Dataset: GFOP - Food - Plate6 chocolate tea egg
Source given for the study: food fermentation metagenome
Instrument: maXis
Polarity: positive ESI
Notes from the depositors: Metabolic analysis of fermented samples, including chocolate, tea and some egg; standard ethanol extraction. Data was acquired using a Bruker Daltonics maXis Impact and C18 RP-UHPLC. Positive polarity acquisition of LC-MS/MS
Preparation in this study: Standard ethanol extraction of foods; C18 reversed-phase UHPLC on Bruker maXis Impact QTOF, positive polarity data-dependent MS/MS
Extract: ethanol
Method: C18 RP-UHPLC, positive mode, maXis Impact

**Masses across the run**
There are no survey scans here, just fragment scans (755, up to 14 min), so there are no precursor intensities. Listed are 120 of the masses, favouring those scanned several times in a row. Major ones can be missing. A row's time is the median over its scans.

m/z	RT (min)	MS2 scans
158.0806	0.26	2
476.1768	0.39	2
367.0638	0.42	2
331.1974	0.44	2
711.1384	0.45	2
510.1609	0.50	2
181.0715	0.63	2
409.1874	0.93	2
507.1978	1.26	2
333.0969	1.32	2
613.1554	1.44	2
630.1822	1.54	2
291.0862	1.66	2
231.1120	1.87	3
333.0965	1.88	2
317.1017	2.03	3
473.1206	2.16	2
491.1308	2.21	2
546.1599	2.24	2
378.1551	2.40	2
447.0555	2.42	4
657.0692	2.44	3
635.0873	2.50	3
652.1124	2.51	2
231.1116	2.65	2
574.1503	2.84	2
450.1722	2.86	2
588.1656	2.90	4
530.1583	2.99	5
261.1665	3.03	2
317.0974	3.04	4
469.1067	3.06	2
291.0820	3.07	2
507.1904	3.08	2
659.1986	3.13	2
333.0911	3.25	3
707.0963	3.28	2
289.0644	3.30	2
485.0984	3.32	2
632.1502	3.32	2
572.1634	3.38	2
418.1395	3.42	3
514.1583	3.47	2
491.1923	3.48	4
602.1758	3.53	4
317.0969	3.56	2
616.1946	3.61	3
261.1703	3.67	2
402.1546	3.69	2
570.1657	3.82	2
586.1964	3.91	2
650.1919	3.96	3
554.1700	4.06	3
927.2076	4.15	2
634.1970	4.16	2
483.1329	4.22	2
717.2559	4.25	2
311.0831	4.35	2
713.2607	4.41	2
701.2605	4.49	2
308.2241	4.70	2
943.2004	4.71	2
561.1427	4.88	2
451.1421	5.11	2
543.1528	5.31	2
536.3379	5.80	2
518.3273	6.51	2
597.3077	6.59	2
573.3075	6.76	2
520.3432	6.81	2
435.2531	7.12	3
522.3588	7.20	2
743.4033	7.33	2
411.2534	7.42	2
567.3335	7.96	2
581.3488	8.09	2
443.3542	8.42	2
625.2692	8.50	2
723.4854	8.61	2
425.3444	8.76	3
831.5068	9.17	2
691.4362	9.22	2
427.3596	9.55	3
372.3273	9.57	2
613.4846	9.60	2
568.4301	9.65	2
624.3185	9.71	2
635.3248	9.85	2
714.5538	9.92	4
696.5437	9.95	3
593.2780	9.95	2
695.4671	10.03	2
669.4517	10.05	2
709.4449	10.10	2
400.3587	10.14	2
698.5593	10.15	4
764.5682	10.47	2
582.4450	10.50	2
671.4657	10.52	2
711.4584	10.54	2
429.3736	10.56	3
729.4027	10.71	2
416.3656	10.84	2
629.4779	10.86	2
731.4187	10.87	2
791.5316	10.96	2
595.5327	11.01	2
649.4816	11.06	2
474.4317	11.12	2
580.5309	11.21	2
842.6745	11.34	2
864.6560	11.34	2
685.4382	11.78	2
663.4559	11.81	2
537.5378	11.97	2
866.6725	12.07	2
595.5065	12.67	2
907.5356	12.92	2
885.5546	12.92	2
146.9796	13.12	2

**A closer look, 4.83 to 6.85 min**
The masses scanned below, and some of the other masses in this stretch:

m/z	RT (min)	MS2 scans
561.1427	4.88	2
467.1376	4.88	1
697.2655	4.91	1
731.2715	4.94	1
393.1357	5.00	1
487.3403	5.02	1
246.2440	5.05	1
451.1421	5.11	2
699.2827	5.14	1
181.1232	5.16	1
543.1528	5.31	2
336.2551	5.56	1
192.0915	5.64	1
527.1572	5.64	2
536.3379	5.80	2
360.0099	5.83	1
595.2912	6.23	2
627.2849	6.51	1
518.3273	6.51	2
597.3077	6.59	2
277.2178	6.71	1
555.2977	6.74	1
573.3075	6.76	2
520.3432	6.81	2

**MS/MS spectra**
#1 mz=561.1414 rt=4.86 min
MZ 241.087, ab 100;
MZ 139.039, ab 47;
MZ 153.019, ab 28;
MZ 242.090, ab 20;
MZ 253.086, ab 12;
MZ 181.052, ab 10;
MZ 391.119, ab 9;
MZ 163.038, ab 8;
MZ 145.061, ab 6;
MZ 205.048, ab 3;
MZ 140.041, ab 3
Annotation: [M+H]+ of C30H24O11; best candidate, uncertain: O=C(OC1Cc2c(O)cc(O)c(C=Cc3ccccc3)c2OC1c1cc(O)c(O)c(O)c1)c1cc(O)c(O)c(O)c1. (p = 0.62). Likely class: Flavonoids.
Ranked candidates for C30H24O11 [M+H]+: O=C(OC1Cc2c(O)cc(O)c(C=Cc3ccccc3)c2OC1c1cc(O)c(O)c(O)c1)c1cc(O)c(O)c(O)c1 62%; not listed 38%
Assigned peaks: 139.039 C7H7O3+; 153.019 C7H5O4+; 163.038 C9H7O3+; 241.087 C15H13O3+; 253.086 C16H13O3+; 391.119 C23H19O6+ loss of C7H6O5

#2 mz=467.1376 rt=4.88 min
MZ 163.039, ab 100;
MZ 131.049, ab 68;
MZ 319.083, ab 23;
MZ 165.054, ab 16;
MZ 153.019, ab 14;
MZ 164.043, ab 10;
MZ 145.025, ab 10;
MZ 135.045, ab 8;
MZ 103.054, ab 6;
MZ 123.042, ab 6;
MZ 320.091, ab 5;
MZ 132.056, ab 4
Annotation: [M+H-H2O]+ of C25H24O10; a weak lead is O=C(C=Cc1ccccc1)OC1CC(O)(C(=O)O)CC(OC(=O)C=Cc2ccc(O)c(O)c2)C1O or something close to it. (p = 0.52).
Ranked candidates: O=C(C=Cc1ccccc1)OC1CC(O)(C(=O)O)CC(OC(=O)C=Cc2ccc(O)c(O)c2)C1O as [M+H-H2O]+ 36%; O=C(C=Cc1ccccc1)OC1CC(O)(C(=O)O)CC(O)C1OC(=O)C=Cc1ccc(O)c(O)c1 as [M+H-H2O]+ (in silico) 6%; O=C(C=Cc1ccc(O)c(O)c1)OC1C=C(C(=O)O)CC(OC(=O)C=Cc2ccccc2)C1O as [M+H]+ (in silico) 4%; O=C(C=Cc1ccccc1)OC1CC(C(=O)O)=CC(O)C1OC(=O)C=Cc1ccc(O)c(O)c1 as [M+H]+ (in silico) 3%; not listed 51%
Assigned peaks: 103.054 C8H7+; 131.049 C9H7O+; 135.045 C8H7O2+; 153.019 C7H5O4+; 163.039 C9H7O3+; 165.054 C9H9O3+; 319.083 C16H15O7+ loss of C9H8O2

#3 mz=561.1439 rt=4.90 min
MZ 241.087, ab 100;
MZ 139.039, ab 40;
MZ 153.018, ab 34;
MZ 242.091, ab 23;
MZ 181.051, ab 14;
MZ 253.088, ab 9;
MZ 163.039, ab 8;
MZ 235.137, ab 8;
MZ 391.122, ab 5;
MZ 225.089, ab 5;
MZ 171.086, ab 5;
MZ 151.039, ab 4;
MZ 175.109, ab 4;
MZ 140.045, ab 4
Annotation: [M+H]+ of C30H24O11; best candidate, uncertain: O=C(OC1Cc2c(O)cc(O)c(C=Cc3ccccc3)c2OC1c1cc(O)c(O)c(O)c1)c1cc(O)c(O)c(O)c1. (p = 0.61). Likely class: Flavonoids.
Ranked candidates for C30H24O11 [M+H]+: O=C(OC1Cc2c(O)cc(O)c(C=Cc3ccccc3)c2OC1c1cc(O)c(O)c(O)c1)c1cc(O)c(O)c(O)c1 61%; not listed 39%
Assigned peaks: 139.039 C7H7O3+; 151.039 C8H7O3+; 153.018 C7H5O4+; 163.039 C9H7O3+; 225.089 C15H13O2+; 241.087 C15H13O3+; 253.088 C16H13O3+

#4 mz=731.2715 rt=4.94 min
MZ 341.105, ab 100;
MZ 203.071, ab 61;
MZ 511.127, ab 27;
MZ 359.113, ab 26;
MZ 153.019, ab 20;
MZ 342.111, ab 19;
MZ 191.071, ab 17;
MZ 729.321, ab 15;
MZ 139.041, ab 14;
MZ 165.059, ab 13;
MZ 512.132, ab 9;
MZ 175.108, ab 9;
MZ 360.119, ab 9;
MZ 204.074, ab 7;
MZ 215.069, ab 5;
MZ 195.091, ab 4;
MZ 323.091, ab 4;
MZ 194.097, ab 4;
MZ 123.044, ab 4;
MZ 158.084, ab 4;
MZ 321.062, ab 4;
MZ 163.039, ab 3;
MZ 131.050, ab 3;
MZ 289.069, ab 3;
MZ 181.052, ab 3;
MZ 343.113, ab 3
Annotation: Ranked ion formulas (unconfirmed): C28H47N2O20+, score 0.09. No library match.

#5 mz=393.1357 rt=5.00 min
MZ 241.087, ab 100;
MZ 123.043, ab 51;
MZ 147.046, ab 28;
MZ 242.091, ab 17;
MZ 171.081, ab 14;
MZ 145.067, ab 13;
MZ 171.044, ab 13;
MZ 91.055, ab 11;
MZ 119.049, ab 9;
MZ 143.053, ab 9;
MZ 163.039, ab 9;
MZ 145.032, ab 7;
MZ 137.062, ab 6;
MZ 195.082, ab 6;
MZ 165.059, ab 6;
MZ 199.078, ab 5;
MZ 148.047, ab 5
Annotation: Ion C23H21O6+, likely [M+H]+ of C23H20O6; structure open. (p = 0.97).
Ranked candidates for C23H20O6 [M+H]+: Oc1ccc(C2Oc3c(C=Cc4ccccc4)c(O)cc(O)c3CC2O)cc1O (in silico) 17%; not listed 83%
Assigned peaks: 91.055 C7H7+; 119.049 C8H7O+; 123.043 C7H7O2+; 163.039 C9H7O3+; 171.044 C11H7O2+; 171.081 C12H11O+; 195.082 C14H11O+ loss of C9H10O5; 241.087 C15H13O3+ loss of C8H8O3

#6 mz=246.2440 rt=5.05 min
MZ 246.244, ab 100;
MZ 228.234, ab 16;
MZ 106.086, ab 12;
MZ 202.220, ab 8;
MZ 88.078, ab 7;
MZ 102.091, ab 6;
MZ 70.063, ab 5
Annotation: Composition C14H32NO2+; not identified further. (p = 1.00). Likely class: Fatty Acyls.
Assigned peaks: 228.234 C14H30NO+ loss of H2O; 246.244 C14H32NO2+ precursor

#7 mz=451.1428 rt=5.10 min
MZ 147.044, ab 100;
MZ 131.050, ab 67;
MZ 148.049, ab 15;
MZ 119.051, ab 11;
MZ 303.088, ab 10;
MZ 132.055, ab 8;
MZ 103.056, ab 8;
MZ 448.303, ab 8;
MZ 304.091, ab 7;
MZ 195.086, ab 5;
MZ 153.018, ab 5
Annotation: Ion C25H23O8+, likely [M+H]+ of C25H22O8; structure open. (p = 0.73).
Assigned peaks: 103.056 C8H7+; 131.050 C9H7O+; 147.044 C9H7O2+; 153.018 C7H5O4+; 303.088 C16H15O6+ loss of C9H8O2

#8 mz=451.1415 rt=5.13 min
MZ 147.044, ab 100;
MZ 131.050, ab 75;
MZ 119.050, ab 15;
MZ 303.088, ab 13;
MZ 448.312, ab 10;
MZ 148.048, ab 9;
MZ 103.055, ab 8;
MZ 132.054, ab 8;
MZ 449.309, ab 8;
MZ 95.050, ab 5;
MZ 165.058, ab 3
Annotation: Ion C25H23O8+, likely [M+H]+ of C25H22O8; structure open. (p = 0.73).
Assigned peaks: 95.050 C6H7O+; 103.055 C8H7+; 119.050 C8H7O+; 131.050 C9H7O+; 147.044 C9H7O2+; 303.088 C16H15O6+ loss of C9H8O2

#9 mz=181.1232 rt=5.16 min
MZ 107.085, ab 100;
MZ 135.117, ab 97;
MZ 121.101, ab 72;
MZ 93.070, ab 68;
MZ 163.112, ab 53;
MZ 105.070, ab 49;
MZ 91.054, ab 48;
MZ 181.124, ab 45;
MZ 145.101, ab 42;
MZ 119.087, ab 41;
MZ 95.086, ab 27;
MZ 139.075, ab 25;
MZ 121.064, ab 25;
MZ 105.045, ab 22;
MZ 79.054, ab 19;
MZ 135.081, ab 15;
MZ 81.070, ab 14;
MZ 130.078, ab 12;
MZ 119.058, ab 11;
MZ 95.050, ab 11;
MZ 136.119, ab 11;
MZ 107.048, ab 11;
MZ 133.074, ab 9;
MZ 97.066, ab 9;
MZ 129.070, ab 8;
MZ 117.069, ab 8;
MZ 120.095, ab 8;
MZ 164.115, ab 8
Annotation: Ion C11H17O2+, likely [M+H]+ of C11H16O2; structure open. (p = 0.86).
Assigned peaks: 79.054 C6H7+ loss of C5H10O2; 81.070 C6H9+ loss of C5H8O2; 91.054 C7H7+ loss of C4H10O2; 93.070 C7H9+ loss of C4H8O2; 95.050 C6H7O+ loss of C5H10O; 95.086 C7H11+ loss of C4H6O2; 97.066 C6H9O+ loss of C5H8O; 105.070 C8H9+ loss of C3H8O2; 107.048 C7H7O+ loss of C4H10O; 107.085 C8H11+ loss of C3H6O2; 117.069 C9H9+; 119.087 C9H11+ loss of C2H6O2; 121.064 C8H9O+ loss of C3H8O; 121.101 C9H13+ loss of C2H4O2; 129.070 C10H9+; 135.081 C9H11O+ loss of C2H6O; 135.117 C10H15+ loss of CH2O2; 139.075 C8H11O2+ loss of C3H6; 145.101 C11H13+ loss of 2 H2O; 163.112 C11H15O+ loss of H2O; 181.124 C11H17O2+ precursor

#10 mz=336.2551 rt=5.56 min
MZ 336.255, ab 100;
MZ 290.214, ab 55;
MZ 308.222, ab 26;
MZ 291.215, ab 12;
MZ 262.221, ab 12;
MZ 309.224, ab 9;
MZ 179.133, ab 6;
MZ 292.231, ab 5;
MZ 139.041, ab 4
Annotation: Neutral losses: C2H4 to 308.222, C2H6O to 290.214. No confident formula. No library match.

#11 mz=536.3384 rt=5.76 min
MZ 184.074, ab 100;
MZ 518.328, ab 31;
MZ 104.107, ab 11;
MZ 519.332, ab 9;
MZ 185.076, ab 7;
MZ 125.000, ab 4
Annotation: Ion C26H51NO8P+, likely [M+H]+ of C26H50NO8P; structure open. (p = 0.80). Likely class: Glycerophospholipids.
Assigned peaks: 104.107 C5H14NO+; 125.000 C2H6O4P+; 518.328 C26H49NO7P+ loss of H2O

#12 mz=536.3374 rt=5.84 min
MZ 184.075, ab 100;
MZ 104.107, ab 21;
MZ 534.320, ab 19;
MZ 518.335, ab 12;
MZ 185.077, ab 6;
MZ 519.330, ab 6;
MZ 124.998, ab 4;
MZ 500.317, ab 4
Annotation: Tentatively the lipid LPC 18:2;O (C26H50NO8P, [M+H]+). (p = 0.90).
Assigned peaks: 104.107 C5H14NO+; 124.998 C2H6O4P+

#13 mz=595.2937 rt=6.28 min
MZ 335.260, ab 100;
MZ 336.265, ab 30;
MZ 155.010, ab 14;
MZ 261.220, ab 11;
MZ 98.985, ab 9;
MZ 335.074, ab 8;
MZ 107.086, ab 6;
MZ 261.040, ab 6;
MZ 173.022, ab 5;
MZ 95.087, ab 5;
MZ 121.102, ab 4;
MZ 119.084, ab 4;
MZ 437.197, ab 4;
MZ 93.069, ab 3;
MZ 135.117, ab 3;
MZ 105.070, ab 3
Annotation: Probably LPI 18:3, C27H47O12P, as [M+H]+. (p = 0.77).
Assigned peaks: 95.087 C7H11+; 98.985 H4O4P+; 107.086 C8H11+; 155.010 C3H8O5P+; 261.220 C18H29O+; 335.074 C9H20O11P+; 335.260 C21H35O3+

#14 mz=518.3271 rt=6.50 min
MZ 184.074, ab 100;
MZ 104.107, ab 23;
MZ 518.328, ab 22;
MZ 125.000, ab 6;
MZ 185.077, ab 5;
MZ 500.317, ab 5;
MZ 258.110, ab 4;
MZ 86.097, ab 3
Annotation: [M+H]+ of LPC 18:3, C26H48NO7P (rule-based lipid annotation).
Assigned peaks: 104.107 C5H14NO+; 125.000 C2H6O4P+; 500.317 C26H47NO6P+ loss of H2O; 518.328 C26H49NO7P+ precursor

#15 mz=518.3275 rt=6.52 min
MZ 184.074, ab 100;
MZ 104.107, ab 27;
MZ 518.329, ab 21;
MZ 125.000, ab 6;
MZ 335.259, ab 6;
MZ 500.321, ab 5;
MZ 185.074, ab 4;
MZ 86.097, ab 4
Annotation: [M+H]+ of LPC 18:3, C26H48NO7P (rule-based lipid annotation).
Assigned peaks: 86.097 C5H12N+; 104.107 C5H14NO+; 125.000 C2H6O4P+; 335.259 C21H35O3+ loss of C5H14NO4P; 518.329 C26H49NO7P+ precursor

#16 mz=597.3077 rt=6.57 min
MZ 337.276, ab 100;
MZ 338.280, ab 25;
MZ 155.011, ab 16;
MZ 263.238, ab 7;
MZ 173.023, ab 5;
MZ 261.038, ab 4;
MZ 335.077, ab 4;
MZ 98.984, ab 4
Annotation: Tentatively the lipid LPI 18:2 (C27H49O12P, [M+H]+). A better scan would help confirm this. (p = 0.59).
Assigned peaks: 263.238 C18H31O+; 335.077 C9H20O11P+; 337.276 C21H37O3+

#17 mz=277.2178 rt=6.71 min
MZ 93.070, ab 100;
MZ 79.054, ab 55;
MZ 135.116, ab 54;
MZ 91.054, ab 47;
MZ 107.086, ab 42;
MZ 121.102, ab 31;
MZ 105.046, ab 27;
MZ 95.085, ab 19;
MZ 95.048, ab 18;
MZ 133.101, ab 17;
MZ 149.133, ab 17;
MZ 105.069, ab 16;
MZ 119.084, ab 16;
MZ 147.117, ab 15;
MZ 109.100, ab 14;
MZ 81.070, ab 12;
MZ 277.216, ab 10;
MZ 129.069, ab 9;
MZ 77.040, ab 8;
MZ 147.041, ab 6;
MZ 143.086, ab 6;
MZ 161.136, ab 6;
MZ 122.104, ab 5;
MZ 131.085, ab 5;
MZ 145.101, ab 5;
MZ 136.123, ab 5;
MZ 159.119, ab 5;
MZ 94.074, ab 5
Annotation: Composition C18H29O2+; not identified further. (p = 1.00). Likely class: Fatty Acyls. May be an in-source fragment.
Assigned peaks: 77.040 C6H5+; 79.054 C6H7+ loss of C12H22O2; 81.070 C6H9+ loss of C12H20O2; 91.054 C7H7+ loss of C11H22O2; 93.070 C7H9+ loss of C11H20O2; 95.048 C6H7O+ loss of C12H22O; 95.085 C7H11+ loss of C11H18O2; 105.069 C8H9+ loss of C10H20O2; 107.086 C8H11+ loss of C10H18O2; 109.100 C8H13+ loss of C10H16O2; 119.084 C9H11+ loss of C9H18O2; 121.102 C9H13+ loss of C9H16O2; 129.069 C10H9+; 131.085 C10H11+ loss of C8H18O2; 133.101 C10H13+ loss of C8H16O2; 135.116 C10H15+ loss of C8H14O2; 143.086 C11H11+; 145.101 C11H13+ loss of C7H16O2; 147.117 C11H15+ loss of C7H14O2; 149.133 C11H17+ loss of C7H12O2; 277.216 C18H29O2+ precursor

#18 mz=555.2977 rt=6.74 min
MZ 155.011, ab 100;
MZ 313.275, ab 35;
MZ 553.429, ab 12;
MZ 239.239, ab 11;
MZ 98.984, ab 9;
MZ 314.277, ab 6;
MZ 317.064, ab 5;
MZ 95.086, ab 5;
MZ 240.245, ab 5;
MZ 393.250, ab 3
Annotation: Probably LPI 16:0, C25H49O12P, as [M+H-H2O]+. (p = 0.72).
Assigned peaks: 95.086 C7H11+; 98.984 H4O4P+; 239.239 C16H31O+; 313.275 C19H37O3+; 317.064 C9H18O10P+

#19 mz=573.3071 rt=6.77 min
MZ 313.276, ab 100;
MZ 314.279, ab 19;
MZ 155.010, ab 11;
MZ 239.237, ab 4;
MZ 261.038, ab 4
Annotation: Probably LPI 16:0, C25H49O12P, as [M+H]+. (p = 0.90).
Assigned peaks: 155.010 C3H8O5P+; 313.276 C19H37O3+

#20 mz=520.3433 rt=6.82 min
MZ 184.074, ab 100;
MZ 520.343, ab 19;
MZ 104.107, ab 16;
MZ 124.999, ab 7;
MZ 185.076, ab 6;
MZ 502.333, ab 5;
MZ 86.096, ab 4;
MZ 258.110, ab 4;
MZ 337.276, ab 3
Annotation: Level 3: LPC 18:2 | C26H50NO7P | [M+H]+.
Assigned peaks: 86.096 C5H12N+; 104.107 C5H14NO+; 124.999 C2H6O4P+; 502.333 C26H49NO6P+ loss of H2O; 520.343 C26H51NO7P+ precursor

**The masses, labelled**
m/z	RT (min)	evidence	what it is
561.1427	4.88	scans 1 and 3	tentatively O=C(OC1Cc2c(O)cc(O)c(C=Cc3ccccc3)c2OC1c1cc(O)c(O)c(O)c1)c1cc(O)c(O)c(O)c1, C30H24O11 [M+H]+
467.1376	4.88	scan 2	tentatively O=C(C=Cc1ccccc1)OC1CC(O)(C(=O)O)CC(OC(=O)C=Cc2ccc(O)c(O)c2)C1O or an isomer, C25H24O10 [M+H-H2O]+
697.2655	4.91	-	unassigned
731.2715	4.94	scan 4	unassigned
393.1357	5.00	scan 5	probably C23H20O6 [M+H]+
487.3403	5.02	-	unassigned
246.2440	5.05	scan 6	C14H32NO2+
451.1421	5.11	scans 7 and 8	probably C25H22O8 [M+H]+
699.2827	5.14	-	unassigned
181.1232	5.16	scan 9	probably C11H16O2 [M+H]+
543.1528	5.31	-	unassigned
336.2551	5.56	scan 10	unassigned
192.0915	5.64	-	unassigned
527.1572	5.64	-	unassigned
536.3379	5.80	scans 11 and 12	tentatively LPC 18:2;O, C26H50NO8P [M+H]+
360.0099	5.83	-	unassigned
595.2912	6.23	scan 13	likely LPI 18:3, C27H47O12P [M+H]+
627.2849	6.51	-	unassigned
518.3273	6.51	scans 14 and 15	LPC 18:3, C26H48NO7P [M+H]+
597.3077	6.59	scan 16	tentatively LPI 18:2, C27H49O12P [M+H]+
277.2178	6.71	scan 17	C18H29O2+
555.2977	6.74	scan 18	likely LPI 16:0, C25H49O12P [M+H-H2O]+
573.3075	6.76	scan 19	likely LPI 16:0, C25H49O12P [M+H]+
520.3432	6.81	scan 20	LPC 18:2, C26H50NO7P [M+H]+